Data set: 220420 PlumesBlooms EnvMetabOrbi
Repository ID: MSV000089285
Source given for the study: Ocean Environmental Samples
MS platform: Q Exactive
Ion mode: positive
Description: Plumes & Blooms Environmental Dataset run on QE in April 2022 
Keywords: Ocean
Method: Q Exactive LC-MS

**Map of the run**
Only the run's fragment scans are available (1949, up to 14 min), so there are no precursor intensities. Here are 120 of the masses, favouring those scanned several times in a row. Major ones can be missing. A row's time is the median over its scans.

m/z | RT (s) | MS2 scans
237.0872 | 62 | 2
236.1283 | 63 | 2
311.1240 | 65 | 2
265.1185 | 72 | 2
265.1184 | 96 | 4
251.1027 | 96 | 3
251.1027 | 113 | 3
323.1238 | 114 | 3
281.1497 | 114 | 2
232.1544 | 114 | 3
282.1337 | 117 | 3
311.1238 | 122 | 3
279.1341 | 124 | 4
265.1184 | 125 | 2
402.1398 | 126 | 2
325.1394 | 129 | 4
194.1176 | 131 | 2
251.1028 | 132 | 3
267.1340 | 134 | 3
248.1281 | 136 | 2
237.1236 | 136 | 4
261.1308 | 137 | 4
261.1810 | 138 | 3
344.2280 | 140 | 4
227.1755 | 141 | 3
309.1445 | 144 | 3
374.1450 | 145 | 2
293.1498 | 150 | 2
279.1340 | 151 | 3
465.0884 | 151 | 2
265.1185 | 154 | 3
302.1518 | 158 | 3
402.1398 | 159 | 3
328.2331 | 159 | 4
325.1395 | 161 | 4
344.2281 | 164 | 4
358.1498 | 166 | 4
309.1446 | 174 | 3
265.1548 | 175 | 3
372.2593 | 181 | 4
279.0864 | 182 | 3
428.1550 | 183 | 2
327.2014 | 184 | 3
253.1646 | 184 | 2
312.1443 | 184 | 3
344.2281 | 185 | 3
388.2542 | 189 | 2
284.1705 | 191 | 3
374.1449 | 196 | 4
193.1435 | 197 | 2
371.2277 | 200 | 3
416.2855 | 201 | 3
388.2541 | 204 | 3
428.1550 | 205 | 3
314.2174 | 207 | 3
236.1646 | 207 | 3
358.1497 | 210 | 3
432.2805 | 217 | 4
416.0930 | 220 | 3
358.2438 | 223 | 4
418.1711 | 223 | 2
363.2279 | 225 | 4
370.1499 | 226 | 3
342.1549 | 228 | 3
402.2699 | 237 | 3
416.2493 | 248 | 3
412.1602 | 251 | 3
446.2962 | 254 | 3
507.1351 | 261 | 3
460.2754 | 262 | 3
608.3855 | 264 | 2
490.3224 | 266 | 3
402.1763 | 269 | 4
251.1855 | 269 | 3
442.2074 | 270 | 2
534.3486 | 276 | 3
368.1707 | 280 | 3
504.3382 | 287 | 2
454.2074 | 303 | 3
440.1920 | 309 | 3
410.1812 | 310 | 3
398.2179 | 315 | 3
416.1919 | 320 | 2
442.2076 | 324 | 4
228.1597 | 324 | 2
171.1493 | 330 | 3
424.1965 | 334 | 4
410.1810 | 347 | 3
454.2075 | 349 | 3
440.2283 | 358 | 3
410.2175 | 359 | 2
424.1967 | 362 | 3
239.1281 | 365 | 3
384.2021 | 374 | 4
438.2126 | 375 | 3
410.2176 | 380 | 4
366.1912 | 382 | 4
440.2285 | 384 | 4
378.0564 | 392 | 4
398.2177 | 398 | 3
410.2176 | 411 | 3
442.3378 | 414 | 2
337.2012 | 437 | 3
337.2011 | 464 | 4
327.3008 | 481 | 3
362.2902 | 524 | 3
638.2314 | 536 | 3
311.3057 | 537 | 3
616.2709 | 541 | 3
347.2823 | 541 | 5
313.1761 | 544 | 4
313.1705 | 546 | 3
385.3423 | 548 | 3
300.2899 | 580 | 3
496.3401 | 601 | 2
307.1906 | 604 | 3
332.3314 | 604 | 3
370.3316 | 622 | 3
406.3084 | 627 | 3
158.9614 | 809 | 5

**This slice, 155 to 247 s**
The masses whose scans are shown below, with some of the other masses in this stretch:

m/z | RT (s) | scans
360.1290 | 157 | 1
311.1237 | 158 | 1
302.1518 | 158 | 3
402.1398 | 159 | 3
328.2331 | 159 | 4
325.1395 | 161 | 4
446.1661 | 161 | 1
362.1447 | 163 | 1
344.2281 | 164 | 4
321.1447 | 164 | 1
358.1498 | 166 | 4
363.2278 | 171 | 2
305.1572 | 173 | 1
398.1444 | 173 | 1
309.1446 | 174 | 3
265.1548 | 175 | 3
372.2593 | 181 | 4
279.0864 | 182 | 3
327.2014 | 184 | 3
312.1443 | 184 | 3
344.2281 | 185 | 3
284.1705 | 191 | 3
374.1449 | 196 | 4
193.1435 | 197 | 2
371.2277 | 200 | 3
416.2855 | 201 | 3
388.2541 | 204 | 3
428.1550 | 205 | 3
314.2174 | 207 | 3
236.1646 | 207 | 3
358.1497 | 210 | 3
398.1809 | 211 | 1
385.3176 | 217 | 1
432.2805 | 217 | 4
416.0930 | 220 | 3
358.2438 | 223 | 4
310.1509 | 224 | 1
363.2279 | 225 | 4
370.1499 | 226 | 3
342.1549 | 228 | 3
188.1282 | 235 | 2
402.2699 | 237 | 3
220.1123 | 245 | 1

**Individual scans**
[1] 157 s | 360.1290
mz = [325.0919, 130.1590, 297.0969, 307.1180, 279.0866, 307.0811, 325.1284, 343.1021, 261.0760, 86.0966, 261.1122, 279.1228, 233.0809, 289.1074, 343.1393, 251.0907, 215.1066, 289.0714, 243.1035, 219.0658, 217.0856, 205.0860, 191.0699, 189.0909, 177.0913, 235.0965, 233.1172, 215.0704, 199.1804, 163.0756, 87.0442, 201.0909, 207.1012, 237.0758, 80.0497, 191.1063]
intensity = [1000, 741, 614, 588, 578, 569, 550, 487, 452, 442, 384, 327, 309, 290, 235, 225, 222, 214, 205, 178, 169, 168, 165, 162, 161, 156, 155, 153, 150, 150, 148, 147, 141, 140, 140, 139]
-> The ion is C15H22NO9+. Confidence 0.99.
Peaks: 87.0442: C4H7O2+ | 163.0756: C10H11O2+ | 177.0913: C11H13O2+ | 189.0909: C12H13O2+ | 191.0699: C11H11O3+ | 191.1063: C12H15O2+ | 201.0909: C13H13O2+ | 205.0860: C12H13O3+ | 207.1012: C12H15O3+ | 215.0704: C13H11O3+ | 215.1066: C14H15O2+ | 217.0856: C13H13O3+ | 219.0658: C12H11O4+ | 233.0809: C13H13O4+ | 233.1172: C14H17O3+ | 235.0965: C13H15O4+ | 237.0758: C12H13O5+ | 251.0907: C13H15O5+ | 261.0760: C14H13O5+ | 279.0866: C14H15O6+ | 289.0714: C15H13O6+ | 297.0969: C14H17O7+ (CH5NO2 lost) | 307.0811: C15H15O7+ (2 H2O + NH3 lost) | 325.0919: C15H17O8+ (H2O + NH3 lost) | 343.1021: C15H19O9+ (NH3 lost)

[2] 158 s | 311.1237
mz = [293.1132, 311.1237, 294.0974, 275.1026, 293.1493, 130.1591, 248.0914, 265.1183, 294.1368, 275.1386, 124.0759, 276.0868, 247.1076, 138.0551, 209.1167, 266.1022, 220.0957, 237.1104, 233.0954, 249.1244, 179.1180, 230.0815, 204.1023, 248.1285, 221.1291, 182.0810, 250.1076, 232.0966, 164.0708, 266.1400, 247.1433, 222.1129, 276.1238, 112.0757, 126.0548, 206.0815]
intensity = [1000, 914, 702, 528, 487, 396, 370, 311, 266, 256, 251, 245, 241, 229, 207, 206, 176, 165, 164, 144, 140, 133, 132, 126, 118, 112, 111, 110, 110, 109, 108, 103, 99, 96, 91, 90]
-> C14H19N2O6+; most likely C14H18N2O6 as [M+H]+. No structure assigned. Confidence 0.84.
Peaks: 112.0757: C6H10NO+ | 124.0759: C7H10NO+ | 126.0548: C6H8NO2+ | 138.0551: C7H8NO2+ | 164.0708: C9H10NO2+ | 179.1180: C10H15N2O+ | 182.0810: C9H12NO3+ | 204.1023: C12H14NO2+ | 206.0815: C11H12NO3+ | 209.1167: C12H17O3+ | 221.1291: C12H17N2O2+ (C2H2O4 lost) | 222.1129: C12H16NO3+ (C2H3NO3 lost) | 230.0815: C13H12NO3+ | 232.0966: C13H14NO3+ (CH5NO3 lost) | 247.1076: C13H15N2O3+ (CH2O2 + H2O lost) | 248.0914: C13H14NO4+ (CH5NO2 lost) | 249.1244: C13H17N2O3+ (CH2O3 lost) | 250.1076: C13H16NO4+ (CH3NO2 lost) | 265.1183: C13H17N2O4+ (CH2O2 lost) | 266.1022: C13H16NO5+ (CH3NO lost) | 275.1026: C14H15N2O4+ (2 H2O lost) | 276.0868: C14H14NO5+ (H2O + NH3 lost) | 293.1132: C14H17N2O5+ (H2O lost) | 294.0974: C14H16NO6+ (NH3 lost) | 311.1237: C14H19N2O6+ precursor

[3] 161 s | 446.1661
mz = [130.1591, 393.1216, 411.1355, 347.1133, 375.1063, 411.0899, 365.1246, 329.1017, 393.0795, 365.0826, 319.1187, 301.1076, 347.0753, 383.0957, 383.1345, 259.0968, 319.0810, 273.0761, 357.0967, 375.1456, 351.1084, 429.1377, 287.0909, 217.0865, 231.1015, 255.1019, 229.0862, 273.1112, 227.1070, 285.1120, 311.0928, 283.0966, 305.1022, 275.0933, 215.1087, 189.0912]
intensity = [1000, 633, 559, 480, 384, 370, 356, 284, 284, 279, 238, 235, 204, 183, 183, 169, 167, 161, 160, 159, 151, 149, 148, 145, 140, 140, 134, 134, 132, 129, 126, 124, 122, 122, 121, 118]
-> The ion is C19H28NO11+. Confidence 0.97.
Peaks: 189.0912: C12H13O2+ | 217.0865: C13H13O3+ | 227.1070: C15H15O2+ | 229.0862: C14H13O3+ | 231.1015: C14H15O3+ | 255.1019: C16H15O3+ | 283.0966: C17H15O4+ | 285.1120: C17H17O4+ | 287.0909: C16H15O5+ | 301.1076: C17H17O5+ | 305.1022: C16H17O6+ | 319.0810: C16H15O7+ | 319.1187: C17H19O6+ | 329.1017: C18H17O6+ | 347.1133: C18H19O7+ | 351.1084: C17H19O8+ | 357.0967: C19H17O7+ | 383.1345: C18H23O9+ (CH5NO2 lost)

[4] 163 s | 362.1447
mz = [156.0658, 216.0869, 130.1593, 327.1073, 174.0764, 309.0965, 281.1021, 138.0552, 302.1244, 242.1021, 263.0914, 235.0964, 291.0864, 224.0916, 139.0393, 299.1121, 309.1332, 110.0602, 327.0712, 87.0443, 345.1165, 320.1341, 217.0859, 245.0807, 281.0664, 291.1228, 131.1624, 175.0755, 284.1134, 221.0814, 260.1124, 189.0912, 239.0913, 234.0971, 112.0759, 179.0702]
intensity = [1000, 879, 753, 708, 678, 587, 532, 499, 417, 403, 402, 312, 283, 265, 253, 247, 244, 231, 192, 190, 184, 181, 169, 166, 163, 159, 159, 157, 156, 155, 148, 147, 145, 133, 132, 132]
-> The ion is C15H24NO9+. Confidence 0.97.
Peaks: 87.0443: C4H7O2+ | 110.0602: C6H8NO+ | 112.0759: C6H10NO+ | 130.1593: C8H20N+ | 138.0552: C7H8NO2+ | 139.0393: C7H7O3+ | 156.0658: C7H10NO3+ | 174.0764: C7H12NO4+ | 175.0755: C11H11O2+ | 179.0702: C10H11O3+ | 189.0912: C12H13O2+ | 216.0869: C9H14NO5+ | 217.0859: C13H13O3+ | 221.0814: C12H13O4+ | 224.0916: C11H14NO4+ | 234.0971: C9H16NO6+ | 235.0964: C13H15O4+ | 239.0913: C12H15O5+ | 242.1021: C11H16NO5+ | 245.0807: C14H13O4+ | 260.1124: C11H18NO6+ | 263.0914: C14H15O5+ | 281.0664: C13H13O7+ | 281.1021: C14H17O6+ | 284.1134: C13H18NO6+ (C2H6O3 lost) | 291.0864: C15H15O6+ | 299.1121: C14H19O7+ (CH5NO2 lost) | 302.1244: C13H20NO7+ (C2H4O2 lost) | 309.0965: C15H17O7+ (2 H2O + NH3 lost) | 320.1341: C13H22NO8+ (C2H2O lost) | 327.1073: C15H19O8+ (H2O + NH3 lost)

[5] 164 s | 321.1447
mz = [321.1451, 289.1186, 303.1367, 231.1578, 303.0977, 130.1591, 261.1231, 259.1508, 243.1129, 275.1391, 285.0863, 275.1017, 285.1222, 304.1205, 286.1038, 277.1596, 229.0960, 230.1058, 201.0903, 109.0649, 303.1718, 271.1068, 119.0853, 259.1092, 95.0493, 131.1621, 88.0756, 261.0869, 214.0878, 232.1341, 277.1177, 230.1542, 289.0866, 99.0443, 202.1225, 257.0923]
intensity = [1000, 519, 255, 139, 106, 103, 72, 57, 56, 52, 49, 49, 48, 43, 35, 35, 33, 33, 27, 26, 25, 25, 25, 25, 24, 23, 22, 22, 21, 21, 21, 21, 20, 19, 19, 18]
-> The ion is C16H21N2O5+. This scan alone may not settle the call. Confidence 0.97.
Peaks: 88.0756: C4H10NO+ | 95.0493: C6H7O+ | 109.0649: C7H9O+ | 119.0853: C9H11+ | 201.0903: C13H13O2+ | 232.1341: C14H18NO2+ (C2H3NO3 lost) | 243.1129: C14H15N2O2+ (C2H6O3 lost) | 261.0869: C13H13N2O4+ (C3H8O lost) | 261.1231: C14H17N2O3+ (C2H4O2 lost) | 275.1391: C15H19N2O3+ (CH2O2 lost) | 289.1186: C15H17N2O4+ (CH4O lost) | 321.1451: C16H21N2O5+ precursor

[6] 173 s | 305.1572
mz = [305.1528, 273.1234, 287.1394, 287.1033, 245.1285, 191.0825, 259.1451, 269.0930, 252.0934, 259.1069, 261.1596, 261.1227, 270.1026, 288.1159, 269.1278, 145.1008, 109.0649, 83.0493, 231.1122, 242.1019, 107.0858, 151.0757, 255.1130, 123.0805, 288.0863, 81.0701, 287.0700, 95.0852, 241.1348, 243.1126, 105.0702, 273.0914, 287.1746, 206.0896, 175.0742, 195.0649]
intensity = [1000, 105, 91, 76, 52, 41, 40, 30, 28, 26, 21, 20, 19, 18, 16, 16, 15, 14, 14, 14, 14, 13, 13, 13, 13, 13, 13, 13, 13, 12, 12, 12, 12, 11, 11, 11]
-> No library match. No confident formula. By mass alone: 151.0757 C9H11O2+, 123.0805 C8H11O+, 109.0649 C7H9O+, 107.0858 C8H11+, 105.0702 C8H9+, 95.0852 C7H11+, 83.0493 C5H7O+, 81.0701 C6H9+.

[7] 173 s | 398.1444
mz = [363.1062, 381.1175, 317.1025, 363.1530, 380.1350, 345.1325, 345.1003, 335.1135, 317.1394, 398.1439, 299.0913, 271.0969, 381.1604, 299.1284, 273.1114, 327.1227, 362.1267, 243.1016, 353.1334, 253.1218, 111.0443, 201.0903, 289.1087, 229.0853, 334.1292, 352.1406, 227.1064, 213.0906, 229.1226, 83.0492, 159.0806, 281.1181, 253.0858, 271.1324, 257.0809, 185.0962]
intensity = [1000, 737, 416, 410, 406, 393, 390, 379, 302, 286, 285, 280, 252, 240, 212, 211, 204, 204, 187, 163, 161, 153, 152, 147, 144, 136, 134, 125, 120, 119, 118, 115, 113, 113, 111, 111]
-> The ion is C18H24NO9+. Confidence 0.95.
Peaks: 83.0492: C5H7O+ | 111.0443: C6H7O2+ | 159.0806: C11H11O+ | 185.0962: C13H13O+ | 201.0903: C13H13O2+ | 213.0906: C14H13O2+ | 227.1064: C15H15O2+ | 229.0853: C14H13O3+ | 229.1226: C15H17O2+ | 243.1016: C15H15O3+ | 253.0858: C16H13O3+ | 253.1218: C17H17O2+ | 257.0809: C15H13O4+ | 271.0969: C16H15O4+ | 271.1324: C17H19O3+ | 299.0913: C17H15O5+ | 317.1025: C17H17O6+ | 334.1292: C17H20NO6+ (CH2O2 + H2O lost) | 335.1135: C17H19O7+ (CH5NO2 lost) | 380.1350: C18H22NO8+ (H2O lost) | 381.1175: C18H21O9+ (NH3 lost) | 398.1439: C18H24NO9+ precursor

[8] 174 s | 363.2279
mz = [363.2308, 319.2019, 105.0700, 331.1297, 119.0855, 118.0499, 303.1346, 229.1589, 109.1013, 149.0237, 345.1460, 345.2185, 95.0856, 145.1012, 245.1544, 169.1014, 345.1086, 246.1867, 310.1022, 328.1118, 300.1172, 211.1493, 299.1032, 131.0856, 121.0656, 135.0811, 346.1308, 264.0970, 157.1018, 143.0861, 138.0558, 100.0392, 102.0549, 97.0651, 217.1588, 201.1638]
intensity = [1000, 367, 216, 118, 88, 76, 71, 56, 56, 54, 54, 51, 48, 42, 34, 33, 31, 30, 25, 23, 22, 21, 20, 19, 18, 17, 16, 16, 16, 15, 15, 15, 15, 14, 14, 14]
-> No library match. No confident formula. Precursor loses H2O to 345.2185. By mass alone: 169.1014 C13H13+, 145.1012 C11H13+, 131.0856 C10H11+, 119.0855 C9H11+, 118.0499 C4H8NO3+, 109.1013 C8H13+, 105.0700 C8H9+, 95.0856 C7H11+.

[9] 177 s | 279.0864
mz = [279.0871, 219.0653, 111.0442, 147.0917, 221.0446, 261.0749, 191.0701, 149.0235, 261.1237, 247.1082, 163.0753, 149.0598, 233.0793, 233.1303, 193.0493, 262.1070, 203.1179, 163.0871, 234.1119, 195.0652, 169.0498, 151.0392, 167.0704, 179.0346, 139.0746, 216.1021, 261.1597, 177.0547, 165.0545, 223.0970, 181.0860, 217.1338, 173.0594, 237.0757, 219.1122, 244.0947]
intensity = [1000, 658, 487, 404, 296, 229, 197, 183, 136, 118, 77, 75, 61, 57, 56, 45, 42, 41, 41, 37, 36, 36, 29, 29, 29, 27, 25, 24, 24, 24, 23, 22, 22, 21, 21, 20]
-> Best ion formula, uncertain: C14H15O6+. Confidence 0.75.
Peaks: 111.0442: C6H7O2+ | 139.0746: C8H11O2+ | 149.0235: C8H5O3+ | 149.0598: C9H9O2+ | 151.0392: C8H7O3+ | 163.0753: C10H11O2+ | 167.0704: C9H11O3+ | 169.0498: C8H9O4+ | 179.0346: C9H7O4+ | 191.0701: C11H11O3+ (C3H4O3 lost) | 193.0493: C10H9O4+ (C4H6O2 lost) | 195.0652: C10H11O4+ (C4H4O2 lost) | 219.0653: C12H11O4+ (C2H4O2 lost) | 221.0446: C11H9O5+ (C3H6O lost) | 279.0871: C14H15O6+ precursor

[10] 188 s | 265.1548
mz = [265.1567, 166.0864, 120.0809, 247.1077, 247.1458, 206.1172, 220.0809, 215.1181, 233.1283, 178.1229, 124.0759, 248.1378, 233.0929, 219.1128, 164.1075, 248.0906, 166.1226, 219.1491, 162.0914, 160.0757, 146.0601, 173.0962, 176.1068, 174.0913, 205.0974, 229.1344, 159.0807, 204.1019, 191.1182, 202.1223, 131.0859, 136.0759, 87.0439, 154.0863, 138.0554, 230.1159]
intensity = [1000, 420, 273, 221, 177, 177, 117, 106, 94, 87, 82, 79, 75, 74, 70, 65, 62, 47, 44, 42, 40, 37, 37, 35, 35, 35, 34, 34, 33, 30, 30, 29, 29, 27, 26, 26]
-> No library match. No confident formula. Precursor loses CH4O to 233.1283, CH2O2 to 219.1491, C2H6O to 219.1128. By mass alone: 166.1226 C10H16NO+, 166.0864 C9H12NO2+, 164.1075 C10H14NO+, 154.0863 C8H12NO2+, 138.0554 C7H8NO2+, 136.0759 C8H10NO+, 131.0859 C10H11+, 124.0759 C7H10NO+, 120.0809 C8H10N+, 87.0439 C4H7O2+.

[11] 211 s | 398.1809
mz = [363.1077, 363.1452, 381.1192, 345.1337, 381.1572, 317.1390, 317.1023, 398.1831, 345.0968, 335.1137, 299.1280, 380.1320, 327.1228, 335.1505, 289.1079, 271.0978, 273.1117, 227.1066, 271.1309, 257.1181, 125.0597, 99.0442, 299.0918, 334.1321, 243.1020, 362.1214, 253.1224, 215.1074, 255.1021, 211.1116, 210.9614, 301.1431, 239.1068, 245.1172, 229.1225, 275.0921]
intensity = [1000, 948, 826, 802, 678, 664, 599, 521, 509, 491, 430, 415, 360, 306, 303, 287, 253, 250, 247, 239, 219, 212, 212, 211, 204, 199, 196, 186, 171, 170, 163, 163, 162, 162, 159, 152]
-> C19H28NO8+; most likely C19H24O8 as [M+NH4]+. No structure assigned. Confidence 0.96.
Peaks: 99.0442: C5H7O2+ | 125.0597: C7H9O2+ | 211.1116: C15H15O+ | 215.1074: C14H15O2+ | 229.1225: C15H17O2+ | 239.1068: C16H15O2+ | 245.1172: C15H17O3+ | 253.1224: C17H17O2+ | 255.1021: C16H15O3+ | 257.1181: C16H17O3+ | 273.1117: C16H17O4+ | 289.1079: C16H17O5+ | 299.0918: C17H15O5+ | 299.1280: C18H19O4+ | 301.1431: C18H21O4+ | 317.1023: C17H17O6+ | 317.1390: C18H21O5+ | 327.1228: C19H19O5+ | 335.1137: C17H19O7+ | 345.1337: C19H21O6+ (2 H2O + NH3 lost) | 363.1452: C19H23O7+ (H2O + NH3 lost) | 398.1831: C19H28NO8+ precursor

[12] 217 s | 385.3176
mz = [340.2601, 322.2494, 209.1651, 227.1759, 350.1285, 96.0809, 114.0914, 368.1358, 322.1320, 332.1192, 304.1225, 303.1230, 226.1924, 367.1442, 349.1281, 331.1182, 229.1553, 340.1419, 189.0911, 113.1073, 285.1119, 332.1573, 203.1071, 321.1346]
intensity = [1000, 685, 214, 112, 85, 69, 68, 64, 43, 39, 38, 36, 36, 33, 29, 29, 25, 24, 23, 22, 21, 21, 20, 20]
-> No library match. Ranked ion formulas (unconfirmed): C20H41N4O3+, score 0.43. Precursor loses C2H7N to 340.2601. By mass alone: 114.0914 C6H12NO+, 96.0809 C6H10N+.

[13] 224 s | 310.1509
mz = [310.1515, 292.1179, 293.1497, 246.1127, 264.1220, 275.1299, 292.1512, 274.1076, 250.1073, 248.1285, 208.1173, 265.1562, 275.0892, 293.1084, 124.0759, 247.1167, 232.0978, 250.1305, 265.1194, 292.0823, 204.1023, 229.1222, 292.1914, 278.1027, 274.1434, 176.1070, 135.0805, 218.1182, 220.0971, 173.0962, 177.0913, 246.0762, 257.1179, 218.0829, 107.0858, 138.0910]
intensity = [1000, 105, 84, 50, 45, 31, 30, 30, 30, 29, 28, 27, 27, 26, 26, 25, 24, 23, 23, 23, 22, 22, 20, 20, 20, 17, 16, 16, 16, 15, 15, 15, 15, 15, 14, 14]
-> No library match. No confident formula. Precursor loses C2H4O2 to 250.1305. By mass alone: 135.0805 C9H11O+, 124.0759 C7H10NO+, 107.0858 C8H11+.

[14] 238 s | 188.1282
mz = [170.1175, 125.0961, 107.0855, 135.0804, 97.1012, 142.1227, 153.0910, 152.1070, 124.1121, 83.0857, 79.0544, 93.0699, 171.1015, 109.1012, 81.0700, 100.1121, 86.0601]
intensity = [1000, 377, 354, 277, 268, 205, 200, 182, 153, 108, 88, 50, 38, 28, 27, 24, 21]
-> C9H18NO3+; most likely C9H17NO3 as [M+H]+. No structure assigned. Confidence 0.98. Class: Fatty Acyls.
Peaks: 79.0544: C6H7+ | 83.0857: C6H11+ | 93.0699: C7H9+ | 97.1012: C7H13+ (C2H5NO3 lost) | 107.0855: C8H11+ | 124.1121: C8H14N+ (CH2O2 + H2O lost) | 125.0961: C8H13O+ (CH5NO2 lost) | 135.0804: C9H11O+ (2 H2O + NH3 lost) | 142.1227: C8H16NO+ (CH2O2 lost) | 152.1070: C9H14NO+ (2 H2O lost) | 153.0910: C9H13O2+ (H2O + NH3 lost) | 170.1175: C9H16NO2+ (H2O lost)
Possible structures for C9H17NO3 [M+H]+ (probability): 9-amino-9-oxononanoic acid, NC(=O)CCCCCCCC(=O)O (0.33) | 8-amino-7-oxononanoic acid, CC(N)C(=O)CCCCCC(=O)O (0.07) | 8-amino-2-methyl-8-oxooctanoic acid, CC(CCCCCC(N)=O)C(=O)O (0.05) | other (0.55)

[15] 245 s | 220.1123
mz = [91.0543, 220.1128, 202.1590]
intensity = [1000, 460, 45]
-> The ion is C16H14N+. Confidence 0.98.
Peaks: 91.0543: C7H7+ | 220.1128: C16H14N+ precursor

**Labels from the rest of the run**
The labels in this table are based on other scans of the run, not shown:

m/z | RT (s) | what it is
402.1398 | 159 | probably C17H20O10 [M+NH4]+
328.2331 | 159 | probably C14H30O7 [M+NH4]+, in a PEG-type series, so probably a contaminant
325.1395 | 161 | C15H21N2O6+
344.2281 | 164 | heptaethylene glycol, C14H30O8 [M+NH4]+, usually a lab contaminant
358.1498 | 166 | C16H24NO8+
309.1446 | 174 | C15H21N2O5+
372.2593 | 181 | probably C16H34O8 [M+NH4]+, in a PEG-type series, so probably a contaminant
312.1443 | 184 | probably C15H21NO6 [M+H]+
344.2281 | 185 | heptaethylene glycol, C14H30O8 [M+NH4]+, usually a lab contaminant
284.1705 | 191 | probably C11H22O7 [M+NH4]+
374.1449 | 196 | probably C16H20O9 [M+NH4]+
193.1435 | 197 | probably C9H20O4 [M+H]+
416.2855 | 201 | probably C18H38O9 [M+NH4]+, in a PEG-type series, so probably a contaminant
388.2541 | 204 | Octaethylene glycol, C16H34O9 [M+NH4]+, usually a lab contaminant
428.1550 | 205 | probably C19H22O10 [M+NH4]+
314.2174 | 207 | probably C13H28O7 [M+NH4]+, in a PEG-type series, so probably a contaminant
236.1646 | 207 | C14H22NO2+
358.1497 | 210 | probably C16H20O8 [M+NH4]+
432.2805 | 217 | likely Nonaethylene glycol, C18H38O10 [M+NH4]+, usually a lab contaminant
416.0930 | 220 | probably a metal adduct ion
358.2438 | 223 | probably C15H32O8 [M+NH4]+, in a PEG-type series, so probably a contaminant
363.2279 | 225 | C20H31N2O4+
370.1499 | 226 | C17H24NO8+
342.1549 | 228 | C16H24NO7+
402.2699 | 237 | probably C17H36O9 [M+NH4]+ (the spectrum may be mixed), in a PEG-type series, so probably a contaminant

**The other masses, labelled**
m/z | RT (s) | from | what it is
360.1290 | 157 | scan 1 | C15H22NO9+
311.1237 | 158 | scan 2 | probably C14H18N2O6 [M+H]+
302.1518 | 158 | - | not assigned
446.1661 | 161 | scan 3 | C19H28NO11+
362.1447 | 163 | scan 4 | C15H24NO9+
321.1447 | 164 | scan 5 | probably C16H21N2O5+
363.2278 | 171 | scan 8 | not assigned
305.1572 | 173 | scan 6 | not assigned
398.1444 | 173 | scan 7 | C18H24NO9+
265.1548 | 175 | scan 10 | not assigned
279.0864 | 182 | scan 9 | tentatively C14H15O6+
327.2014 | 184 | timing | probably [M+H]+ of the molecule that gives 344.2281 (heptaethylene glycol), usually a lab contaminant
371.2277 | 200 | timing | probably [M+H]+ of the molecule that gives 388.2541 (Octaethylene glycol), usually a lab contaminant
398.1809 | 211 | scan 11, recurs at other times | probably C19H24O8 [M+NH4]+ (perhaps background, or a peak's tail)
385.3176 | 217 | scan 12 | not assigned
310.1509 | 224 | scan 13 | not assigned
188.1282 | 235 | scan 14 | probably C9H17NO3 [M+H]+
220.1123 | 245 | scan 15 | C16H14N+

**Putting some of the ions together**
- At 185 s, 2 masses probably come from one molecule, heptaethylene glycol (C14H30O8), usually a lab contaminant: 344.2281 [M+NH4]+ and 327.2014 [M+H]+.
- At 204 s, 2 masses probably come from one molecule, Octaethylene glycol (C16H34O9), usually a lab contaminant: 388.2541 [M+NH4]+ and 371.2277 [M+H]+.